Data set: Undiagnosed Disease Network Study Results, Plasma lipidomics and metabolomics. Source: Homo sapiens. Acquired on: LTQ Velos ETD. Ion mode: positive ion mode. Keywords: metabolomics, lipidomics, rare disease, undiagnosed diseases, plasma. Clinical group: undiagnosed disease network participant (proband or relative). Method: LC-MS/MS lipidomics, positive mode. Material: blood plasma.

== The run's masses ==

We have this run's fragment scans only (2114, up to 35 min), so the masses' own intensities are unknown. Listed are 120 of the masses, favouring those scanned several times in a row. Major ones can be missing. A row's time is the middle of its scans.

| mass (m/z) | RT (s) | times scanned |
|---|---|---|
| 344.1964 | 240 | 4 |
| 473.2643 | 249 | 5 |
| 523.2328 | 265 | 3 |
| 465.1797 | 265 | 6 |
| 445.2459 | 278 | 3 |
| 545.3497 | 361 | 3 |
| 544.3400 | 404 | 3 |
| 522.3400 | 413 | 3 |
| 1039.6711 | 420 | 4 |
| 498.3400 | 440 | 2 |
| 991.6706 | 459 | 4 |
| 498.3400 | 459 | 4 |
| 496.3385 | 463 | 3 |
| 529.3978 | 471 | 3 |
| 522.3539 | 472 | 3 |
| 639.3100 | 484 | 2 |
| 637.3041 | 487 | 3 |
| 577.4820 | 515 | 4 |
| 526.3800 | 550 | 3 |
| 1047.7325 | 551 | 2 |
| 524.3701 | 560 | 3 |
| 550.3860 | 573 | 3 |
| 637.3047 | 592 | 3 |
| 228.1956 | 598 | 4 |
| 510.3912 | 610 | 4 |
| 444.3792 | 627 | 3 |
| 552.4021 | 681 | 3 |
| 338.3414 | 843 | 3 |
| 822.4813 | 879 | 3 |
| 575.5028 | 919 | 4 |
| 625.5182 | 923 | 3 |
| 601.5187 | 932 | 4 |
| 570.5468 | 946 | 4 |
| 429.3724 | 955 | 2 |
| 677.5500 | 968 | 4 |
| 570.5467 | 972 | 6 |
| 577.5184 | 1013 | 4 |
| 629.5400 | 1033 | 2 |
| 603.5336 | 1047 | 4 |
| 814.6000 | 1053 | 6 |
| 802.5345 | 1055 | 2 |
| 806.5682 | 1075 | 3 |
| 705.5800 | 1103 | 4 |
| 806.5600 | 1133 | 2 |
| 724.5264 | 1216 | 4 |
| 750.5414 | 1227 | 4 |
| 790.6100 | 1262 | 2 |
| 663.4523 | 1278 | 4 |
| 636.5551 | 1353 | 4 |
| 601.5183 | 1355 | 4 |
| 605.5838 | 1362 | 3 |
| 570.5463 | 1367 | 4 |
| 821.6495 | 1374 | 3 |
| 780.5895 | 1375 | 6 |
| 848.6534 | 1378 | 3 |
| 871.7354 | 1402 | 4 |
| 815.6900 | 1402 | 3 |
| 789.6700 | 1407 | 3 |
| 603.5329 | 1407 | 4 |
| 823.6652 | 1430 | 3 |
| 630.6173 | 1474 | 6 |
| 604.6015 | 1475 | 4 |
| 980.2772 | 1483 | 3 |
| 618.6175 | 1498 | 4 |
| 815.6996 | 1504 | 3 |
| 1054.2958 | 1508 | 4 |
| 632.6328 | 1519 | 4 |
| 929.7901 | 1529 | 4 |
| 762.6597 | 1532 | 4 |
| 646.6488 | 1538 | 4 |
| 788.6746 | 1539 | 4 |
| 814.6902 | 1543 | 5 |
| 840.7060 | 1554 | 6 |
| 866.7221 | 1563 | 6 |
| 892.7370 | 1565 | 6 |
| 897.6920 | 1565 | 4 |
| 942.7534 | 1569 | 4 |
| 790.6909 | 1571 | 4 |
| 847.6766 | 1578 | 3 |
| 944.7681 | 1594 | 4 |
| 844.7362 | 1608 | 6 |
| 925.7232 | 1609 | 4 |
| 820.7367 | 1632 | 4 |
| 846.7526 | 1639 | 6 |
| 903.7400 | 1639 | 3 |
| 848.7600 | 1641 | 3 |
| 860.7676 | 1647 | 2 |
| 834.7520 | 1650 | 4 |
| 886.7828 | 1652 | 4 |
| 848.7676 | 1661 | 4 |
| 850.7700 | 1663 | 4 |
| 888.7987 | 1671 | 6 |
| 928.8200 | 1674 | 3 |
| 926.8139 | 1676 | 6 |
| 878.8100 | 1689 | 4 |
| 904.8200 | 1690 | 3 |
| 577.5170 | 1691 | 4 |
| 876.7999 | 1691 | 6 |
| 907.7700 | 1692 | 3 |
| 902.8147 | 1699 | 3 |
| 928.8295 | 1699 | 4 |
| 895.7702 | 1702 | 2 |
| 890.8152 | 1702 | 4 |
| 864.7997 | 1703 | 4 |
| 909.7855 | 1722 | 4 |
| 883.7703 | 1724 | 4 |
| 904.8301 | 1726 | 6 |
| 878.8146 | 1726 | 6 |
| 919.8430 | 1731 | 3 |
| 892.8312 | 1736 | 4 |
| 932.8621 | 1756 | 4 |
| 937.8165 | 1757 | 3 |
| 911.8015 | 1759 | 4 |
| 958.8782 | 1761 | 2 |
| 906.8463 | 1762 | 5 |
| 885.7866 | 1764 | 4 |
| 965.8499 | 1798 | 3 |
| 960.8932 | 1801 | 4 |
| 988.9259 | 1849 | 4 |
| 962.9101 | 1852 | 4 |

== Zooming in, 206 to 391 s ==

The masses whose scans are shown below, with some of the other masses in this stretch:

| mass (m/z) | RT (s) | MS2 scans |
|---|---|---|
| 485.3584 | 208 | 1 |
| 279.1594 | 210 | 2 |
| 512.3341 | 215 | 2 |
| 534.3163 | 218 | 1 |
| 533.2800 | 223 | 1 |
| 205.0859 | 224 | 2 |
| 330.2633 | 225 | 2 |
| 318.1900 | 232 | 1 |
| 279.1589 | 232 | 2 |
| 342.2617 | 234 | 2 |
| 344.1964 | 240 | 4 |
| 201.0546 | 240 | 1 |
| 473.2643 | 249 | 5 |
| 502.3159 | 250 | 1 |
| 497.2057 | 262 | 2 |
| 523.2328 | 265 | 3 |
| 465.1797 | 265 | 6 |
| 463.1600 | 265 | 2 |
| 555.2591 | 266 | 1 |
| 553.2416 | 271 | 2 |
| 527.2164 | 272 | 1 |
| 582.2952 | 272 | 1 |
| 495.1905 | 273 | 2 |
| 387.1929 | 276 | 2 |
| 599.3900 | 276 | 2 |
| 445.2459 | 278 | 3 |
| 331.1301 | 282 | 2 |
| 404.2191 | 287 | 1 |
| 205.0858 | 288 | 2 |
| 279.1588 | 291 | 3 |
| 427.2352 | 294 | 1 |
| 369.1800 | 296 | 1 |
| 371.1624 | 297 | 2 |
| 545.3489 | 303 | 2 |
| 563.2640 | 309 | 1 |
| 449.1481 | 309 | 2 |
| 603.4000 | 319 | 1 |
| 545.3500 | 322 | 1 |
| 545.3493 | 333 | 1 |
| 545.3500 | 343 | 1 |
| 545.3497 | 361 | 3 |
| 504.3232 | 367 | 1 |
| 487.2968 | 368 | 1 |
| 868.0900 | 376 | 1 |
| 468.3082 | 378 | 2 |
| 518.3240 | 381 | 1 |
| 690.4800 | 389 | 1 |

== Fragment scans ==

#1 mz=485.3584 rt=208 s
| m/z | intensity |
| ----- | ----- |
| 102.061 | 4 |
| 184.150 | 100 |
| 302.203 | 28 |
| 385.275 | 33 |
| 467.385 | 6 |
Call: Best ion formula, uncertain: C26H49N2O6+. This scan alone may not settle the call. Some main peaks are unassigned, so the spectrum may be mixed.

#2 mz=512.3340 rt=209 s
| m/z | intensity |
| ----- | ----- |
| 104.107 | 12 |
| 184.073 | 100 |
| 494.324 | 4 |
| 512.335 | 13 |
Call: A weak lead: LPC 16:0;O, C24H50NO8P, [M+H]+. (p = 0.99).
Peak formulas, by exact mass:
104.107 C5H14NO+
184.073 C5H15NO4P+
494.324 C24H49NO7P+
512.335 C24H51NO8P+ precursor

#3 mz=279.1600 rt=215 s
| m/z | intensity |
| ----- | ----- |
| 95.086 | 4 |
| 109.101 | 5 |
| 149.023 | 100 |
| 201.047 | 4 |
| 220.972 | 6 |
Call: Likely formula C16H22O4 ([M+H]+, ion C16H23O4+). (p = 0.90). Class: Benzene and substituted derivatives.
Peak formulas, by exact mass:
95.086 C7H11+
109.101 C8H13+
149.023 C8H5O3+

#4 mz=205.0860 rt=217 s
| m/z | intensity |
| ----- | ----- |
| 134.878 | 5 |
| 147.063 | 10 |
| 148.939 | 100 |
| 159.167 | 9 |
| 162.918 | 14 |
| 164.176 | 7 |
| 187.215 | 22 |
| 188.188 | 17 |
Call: Best ion formula, uncertain: C12H13O3+. This scan alone may not settle the call. Some main peaks are unassigned, so the spectrum may be mixed.

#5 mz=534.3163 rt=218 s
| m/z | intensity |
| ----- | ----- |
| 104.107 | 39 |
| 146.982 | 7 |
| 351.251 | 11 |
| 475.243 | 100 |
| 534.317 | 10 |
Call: Comes out with scan 2, and the two masses fit one molecule, C24H50NO8P, as [M+H]+ there and [M+Na]+ here. A weak lead: LPC 16:0;O, C24H50NO8P, [M+Na]+. Another ion of the same compound would help confirm this. (p = 0.92).
Peak formulas, by exact mass:
104.107 C5H14NO+
146.982 C2H5NaO4P+
351.251 C19H36NaO4+
475.243 C21H41NaO8P+
534.317 C24H50NNaO8P+ precursor

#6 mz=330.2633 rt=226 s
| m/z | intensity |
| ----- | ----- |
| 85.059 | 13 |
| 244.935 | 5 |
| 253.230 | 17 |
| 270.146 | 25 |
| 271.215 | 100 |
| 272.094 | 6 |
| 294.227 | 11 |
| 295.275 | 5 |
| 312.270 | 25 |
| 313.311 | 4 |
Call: Best ion formula, uncertain: C18H36NO4+.

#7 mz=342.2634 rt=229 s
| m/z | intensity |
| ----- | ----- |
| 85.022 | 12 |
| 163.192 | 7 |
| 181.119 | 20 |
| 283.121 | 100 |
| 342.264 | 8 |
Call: Best ion formula, uncertain: C19H36NO4+. This scan alone may not settle the call. Some main peaks are unassigned, so the spectrum may be mixed.

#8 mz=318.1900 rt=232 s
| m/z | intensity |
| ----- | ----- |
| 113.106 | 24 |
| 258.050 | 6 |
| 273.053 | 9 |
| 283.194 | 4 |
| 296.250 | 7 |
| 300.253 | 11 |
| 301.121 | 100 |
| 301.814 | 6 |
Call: Best ion formula, uncertain: C15H28NO6+. This scan alone may not settle the call. Some main peaks are unassigned, so the spectrum may be mixed.

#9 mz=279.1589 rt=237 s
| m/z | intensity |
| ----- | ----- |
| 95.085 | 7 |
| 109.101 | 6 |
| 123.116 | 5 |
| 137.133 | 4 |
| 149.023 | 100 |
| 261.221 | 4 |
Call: [M+H]+ of C16H22O4; a weak lead is Dibutyl phthalate, CCCCOC(=O)c1ccccc1C(=O)OCCCC or something close to it. (p = 0.51). Class: Benzene and substituted derivatives.
Peak formulas, by exact mass:
95.085 C7H11+
109.101 C8H13+
123.116 C9H15+
137.133 C10H17+
149.023 C8H5O3+

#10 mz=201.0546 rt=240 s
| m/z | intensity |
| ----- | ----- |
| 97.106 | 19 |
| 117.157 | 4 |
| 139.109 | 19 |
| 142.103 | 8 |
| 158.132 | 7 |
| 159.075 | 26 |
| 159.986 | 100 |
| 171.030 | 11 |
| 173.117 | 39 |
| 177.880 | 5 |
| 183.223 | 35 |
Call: Best ion formula, uncertain: C12H9O3+. Possibly formed in the source. Some main peaks are unassigned, so the spectrum may be mixed.

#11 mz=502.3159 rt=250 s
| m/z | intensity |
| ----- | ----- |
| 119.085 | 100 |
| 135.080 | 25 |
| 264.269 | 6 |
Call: Precursor ion composition C29H44NO6+; no structure assigned.
Peak formulas, by exact mass:
119.085 C9H11+
135.080 C9H11O+
264.269 C18H34N+

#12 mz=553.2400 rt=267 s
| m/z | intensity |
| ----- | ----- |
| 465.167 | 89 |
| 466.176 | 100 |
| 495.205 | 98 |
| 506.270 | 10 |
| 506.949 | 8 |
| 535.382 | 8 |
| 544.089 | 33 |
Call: Best ion formula, uncertain: C29H38NaO9+. This scan alone may not settle the call. (p = 0.74)

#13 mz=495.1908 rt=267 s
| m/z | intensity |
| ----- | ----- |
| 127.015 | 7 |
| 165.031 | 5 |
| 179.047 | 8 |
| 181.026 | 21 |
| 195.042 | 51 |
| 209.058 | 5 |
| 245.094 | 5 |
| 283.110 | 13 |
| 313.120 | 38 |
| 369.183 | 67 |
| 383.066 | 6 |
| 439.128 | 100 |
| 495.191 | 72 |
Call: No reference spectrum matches. Tentative formulas, best first: C21H37O9P2+, score 0.53. The first would be C21H36O9P2 as [M+H]+. Assuming C21H37O9P2+: assigned ions: 439.128 C17H29O9P2+, 383.066 C13H21O9P2+, 369.183 C19H30O5P+, 313.120 C15H22O5P+, 283.110 C14H20O4P+, 245.094 C11H18O4P+, 209.058 C7H14O5P+, 195.042 C6H12O5P+, 181.026 C5H10O5P+, 179.047 C6H12O4P+, 165.031 C5H10O4P+, 127.015 C2H8O4P+. Mass differences fit C4H8 to 439.128.

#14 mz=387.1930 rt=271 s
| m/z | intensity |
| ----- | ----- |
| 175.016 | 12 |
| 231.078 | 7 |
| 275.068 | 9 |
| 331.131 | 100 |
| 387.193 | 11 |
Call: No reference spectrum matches. Tentative formulas, best first: C19H32O6P+, score 0.35. Mass differences fit C4H8 to 331.131.

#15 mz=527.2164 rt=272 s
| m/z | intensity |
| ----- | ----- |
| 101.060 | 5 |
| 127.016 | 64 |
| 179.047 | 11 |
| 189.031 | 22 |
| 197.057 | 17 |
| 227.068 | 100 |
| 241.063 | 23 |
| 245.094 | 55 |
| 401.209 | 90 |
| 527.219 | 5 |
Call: Likely formula C22H40O10P2 ([M+H]+, ion C22H41O10P2+). (p = 0.81).
Peak formulas, by exact mass:
101.060 C5H9O2+
127.016 C2H8O4P+
179.047 C6H12O4P+
189.031 C7H10O4P+
197.057 C6H14O5P+
227.068 C7H16O6P+
241.063 C11H14O4P+
245.094 C11H18O4P+
401.209 C20H34O6P+
527.219 C22H41O10P2+ precursor
Candidates for C22H40O10P2 [M+H]+, with the chance of each:
COP(=O)(OC)OCC(CO)(CO)COP(=O)(OC)Oc1ccc(C(C)(C)C)cc1C(C)(C)C (in silico) 0.14
other 0.86

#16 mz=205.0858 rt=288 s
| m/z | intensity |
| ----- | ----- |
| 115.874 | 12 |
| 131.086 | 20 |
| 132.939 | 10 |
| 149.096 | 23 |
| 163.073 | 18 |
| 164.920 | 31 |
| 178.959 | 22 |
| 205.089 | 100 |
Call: Best ion formula, uncertain: C12H13O3+. This scan alone may not settle the call.

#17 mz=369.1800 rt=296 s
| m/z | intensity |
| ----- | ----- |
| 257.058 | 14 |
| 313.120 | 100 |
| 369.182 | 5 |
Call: Best ion formula, uncertain: C21H25N2O4+. This scan alone may not settle the call.

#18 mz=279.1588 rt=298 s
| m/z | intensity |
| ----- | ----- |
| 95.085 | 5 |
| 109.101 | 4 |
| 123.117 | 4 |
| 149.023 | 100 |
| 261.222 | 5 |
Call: [M+H]+ of C16H22O4; a weak lead is Dibutyl phthalate, CCCCOC(=O)c1ccccc1C(=O)OCCCC or something close to it. (p = 0.51).
Peak formulas, by exact mass:
95.085 C7H11+
109.101 C8H13+
123.117 C9H15+
149.023 C8H5O3+

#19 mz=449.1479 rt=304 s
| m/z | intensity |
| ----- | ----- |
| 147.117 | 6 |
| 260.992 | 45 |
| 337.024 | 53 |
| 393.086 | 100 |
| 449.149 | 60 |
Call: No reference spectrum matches. Tentative formulas, best first: C20H25N4O6S+, score 0.38; C19H31O8P2+, score 0.38; C24H27NaO5P+, score 0.14. Mass differences fit C4H8 to 393.086. Low-mass fragments fit 147.117 C11H15+.

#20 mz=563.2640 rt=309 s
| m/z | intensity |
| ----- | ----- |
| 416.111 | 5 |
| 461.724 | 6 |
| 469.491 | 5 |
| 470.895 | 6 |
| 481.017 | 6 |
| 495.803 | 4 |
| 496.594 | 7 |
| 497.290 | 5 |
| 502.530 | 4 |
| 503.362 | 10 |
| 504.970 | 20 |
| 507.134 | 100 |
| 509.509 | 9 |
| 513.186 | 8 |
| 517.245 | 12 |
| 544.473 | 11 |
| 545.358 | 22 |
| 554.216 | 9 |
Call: Best ion formula, uncertain: C34H35N4O4+. This scan alone may not settle the call. Some main peaks are unassigned, so the spectrum may be mixed.

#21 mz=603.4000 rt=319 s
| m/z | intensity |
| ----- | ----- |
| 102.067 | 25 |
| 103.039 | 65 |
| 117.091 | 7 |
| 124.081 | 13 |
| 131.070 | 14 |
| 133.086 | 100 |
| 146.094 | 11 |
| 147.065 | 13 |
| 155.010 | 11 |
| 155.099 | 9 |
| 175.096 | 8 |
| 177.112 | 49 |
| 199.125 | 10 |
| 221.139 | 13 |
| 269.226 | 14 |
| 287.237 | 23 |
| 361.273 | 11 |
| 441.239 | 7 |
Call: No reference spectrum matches. No confident formula. Low-mass fragments fit 133.086 C6H13O3+, 131.070 C6H11O3+, 117.091 C6H13O2+, 103.039 C4H7O3+.

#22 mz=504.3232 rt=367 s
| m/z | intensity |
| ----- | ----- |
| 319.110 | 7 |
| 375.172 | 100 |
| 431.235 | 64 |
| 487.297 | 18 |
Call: Best ion formula, uncertain: C29H47NO4P+. (p = 0.59).
Peak formulas, by exact mass:
319.110 C17H20O4P+
375.172 C21H28O4P+
431.235 C25H36O4P+
487.297 C29H44O4P+
Candidates for C29H43O4P [M+NH4]+, with the chance of each:
CC(C)(C)c1cc2c(c(C(C)(C)C)c1)OP(=O)(O)Oc1c(cc(C(C)(C)C)cc1C(C)(C)C)C2 0.47
other 0.53

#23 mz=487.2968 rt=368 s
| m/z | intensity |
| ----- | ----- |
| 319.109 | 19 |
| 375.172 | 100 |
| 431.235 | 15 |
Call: [M+H]+ of C29H43O4P; best candidate, uncertain: CC(C)(C)c1cc2c(c(C(C)(C)C)c1)OP(=O)(O)Oc1c(cc(C(C)(C)C)cc1C(C)(C)C)C2. (p = 0.53). Class: Organic phosphoric acids and derivatives.
Peak formulas, by exact mass:
319.109 C17H20O4P+
375.172 C21H28O4P+
431.235 C25H36O4P+
Candidates for C29H43O4P [M+H]+, with the chance of each:
CC(C)(C)c1cc2c(c(C(C)(C)C)c1)OP(=O)(O)Oc1c(cc(C(C)(C)C)cc1C(C)(C)C)C2 0.53
CC(C)(C)c1ccc2c(C(C)(C)C)c1Cc1c(C(C)(C)C)ccc(c1C(C)(C)C)OP(=O)(O)O2 0.04
COP1(=O)Oc2c(cc(C(C)(C)C)cc2C(C)(C)C)-c2cc(C(C)(C)C)cc(C(C)(C)C)c2O1 0.04
CC(C)(C)c1cc2c(c(C(C)(C)C)c1)Cc1c(cc(C(C)(C)C)cc1C(C)(C)C)OP(=O)(O)O2 0.04
other 0.35

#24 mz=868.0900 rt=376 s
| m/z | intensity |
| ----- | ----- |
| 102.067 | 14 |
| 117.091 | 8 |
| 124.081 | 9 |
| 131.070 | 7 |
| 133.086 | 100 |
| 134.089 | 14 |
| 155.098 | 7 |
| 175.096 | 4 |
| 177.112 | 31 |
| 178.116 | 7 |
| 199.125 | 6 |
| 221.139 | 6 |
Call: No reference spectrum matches. No confident formula. Low-mass fragments fit 133.086 C6H13O3+, 131.070 C6H11O3+, 117.091 C6H13O2+.

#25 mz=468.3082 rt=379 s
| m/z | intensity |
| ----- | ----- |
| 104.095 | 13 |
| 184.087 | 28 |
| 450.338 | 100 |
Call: Ion formula C22H47NO7P+; adduct and structure open. This scan alone may not settle the call. Some main peaks are unassigned, so the spectrum may be mixed.

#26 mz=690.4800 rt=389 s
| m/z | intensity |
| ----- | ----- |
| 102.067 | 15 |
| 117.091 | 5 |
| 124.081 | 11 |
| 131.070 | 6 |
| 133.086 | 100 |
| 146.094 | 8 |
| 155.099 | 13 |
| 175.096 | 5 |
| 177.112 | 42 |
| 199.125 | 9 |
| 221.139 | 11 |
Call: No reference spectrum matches. No confident formula. Low-mass fragments fit 133.086 C6H13O3+, 131.070 C6H11O3+.

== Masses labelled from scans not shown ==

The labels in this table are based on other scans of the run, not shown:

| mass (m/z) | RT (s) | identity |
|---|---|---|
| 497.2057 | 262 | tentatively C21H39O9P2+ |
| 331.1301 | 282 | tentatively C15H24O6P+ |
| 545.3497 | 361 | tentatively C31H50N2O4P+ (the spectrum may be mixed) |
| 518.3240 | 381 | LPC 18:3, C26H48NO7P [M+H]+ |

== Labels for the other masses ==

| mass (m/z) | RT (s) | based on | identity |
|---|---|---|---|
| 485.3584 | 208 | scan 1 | tentatively C26H49N2O6+ (the spectrum may be mixed) |
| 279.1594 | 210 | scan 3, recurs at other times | probably C16H22O4 [M+H]+ (perhaps background, or a peak's tail) |
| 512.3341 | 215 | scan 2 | tentatively LPC 16:0;O, C24H50NO8P [M+H]+ |
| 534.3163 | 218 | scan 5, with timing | probably [M+Na]+ of the molecule that gives 512.3341 (tentatively LPC 16:0;O) |
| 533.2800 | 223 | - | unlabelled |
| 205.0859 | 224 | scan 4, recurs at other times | tentatively C12H13O3+ (the spectrum may be mixed) (perhaps background, or a peak's tail) |
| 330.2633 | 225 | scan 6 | tentatively C18H36NO4+ |
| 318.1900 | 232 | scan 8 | tentatively C15H28NO6+ (the spectrum may be mixed) |
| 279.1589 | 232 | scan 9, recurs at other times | tentatively Dibutyl phthalate or an isomer, C16H22O4 [M+H]+, usually a lab contaminant (perhaps background, or a peak's tail) |
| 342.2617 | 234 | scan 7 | tentatively C19H36NO4+ (the spectrum may be mixed) |
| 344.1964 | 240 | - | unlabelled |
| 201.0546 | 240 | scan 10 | tentatively C12H9O3+ (the spectrum may be mixed) |
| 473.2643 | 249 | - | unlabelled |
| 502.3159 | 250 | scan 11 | C29H44NO6+ |
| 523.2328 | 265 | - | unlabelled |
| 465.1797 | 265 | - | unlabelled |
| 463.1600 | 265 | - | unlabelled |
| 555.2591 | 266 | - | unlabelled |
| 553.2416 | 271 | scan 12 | tentatively C29H38NaO9+ |
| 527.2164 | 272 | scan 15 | probably C22H40O10P2 [M+H]+ |
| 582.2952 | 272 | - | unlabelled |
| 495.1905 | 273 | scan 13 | unlabelled |
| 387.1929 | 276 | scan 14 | unlabelled |
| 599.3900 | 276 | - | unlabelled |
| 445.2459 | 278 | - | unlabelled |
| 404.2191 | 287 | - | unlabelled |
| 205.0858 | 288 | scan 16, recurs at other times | tentatively C12H13O3+ (perhaps background, or a peak's tail) |
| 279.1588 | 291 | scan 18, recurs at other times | tentatively Dibutyl phthalate or an isomer, C16H22O4 [M+H]+, usually a lab contaminant (perhaps background, or a peak's tail) |
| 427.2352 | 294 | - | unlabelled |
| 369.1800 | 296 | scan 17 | tentatively C21H25N2O4+ |
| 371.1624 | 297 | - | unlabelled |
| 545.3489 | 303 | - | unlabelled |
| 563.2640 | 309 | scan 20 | tentatively C34H35N4O4+ (the spectrum may be mixed) |
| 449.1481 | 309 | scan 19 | unlabelled |
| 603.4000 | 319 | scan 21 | unlabelled |
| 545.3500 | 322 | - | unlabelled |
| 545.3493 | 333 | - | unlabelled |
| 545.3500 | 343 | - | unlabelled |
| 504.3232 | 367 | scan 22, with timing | probably [M+NH4]+ of the molecule that gives 487.2968 (C29H43O4P), usually a lab contaminant |
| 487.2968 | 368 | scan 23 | tentatively CC(C)(C)c1cc2c(c(C(C)(C)C)c1)OP(=O)(O)Oc1c(cc(C(C)(C)C)cc1C(C)(C)C)C2, C29H43O4P [M+H]+, usually a lab contaminant |
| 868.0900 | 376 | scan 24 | unlabelled |
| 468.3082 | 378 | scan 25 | probably C22H47NO7P+ (the spectrum may be mixed) |
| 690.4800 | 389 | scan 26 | unlabelled |

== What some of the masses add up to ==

- At 215 s, 2 masses probably come from one molecule, tentatively LPC 16:0;O (C24H50NO8P): 512.3341 [M+H]+ and 534.3163 [M+Na]+.
- At 368 s, 2 masses probably come from one molecule, tentatively CC(C)(C)c1cc2c(c(C(C)(C)C)c1)OP(=O)(O)Oc1c(cc(C(C)(C)C)cc1C(C)(C)C)C2 (C29H43O4P), usually a lab contaminant: 487.2968 [M+H]+ and 504.3232 [M+NH4]+.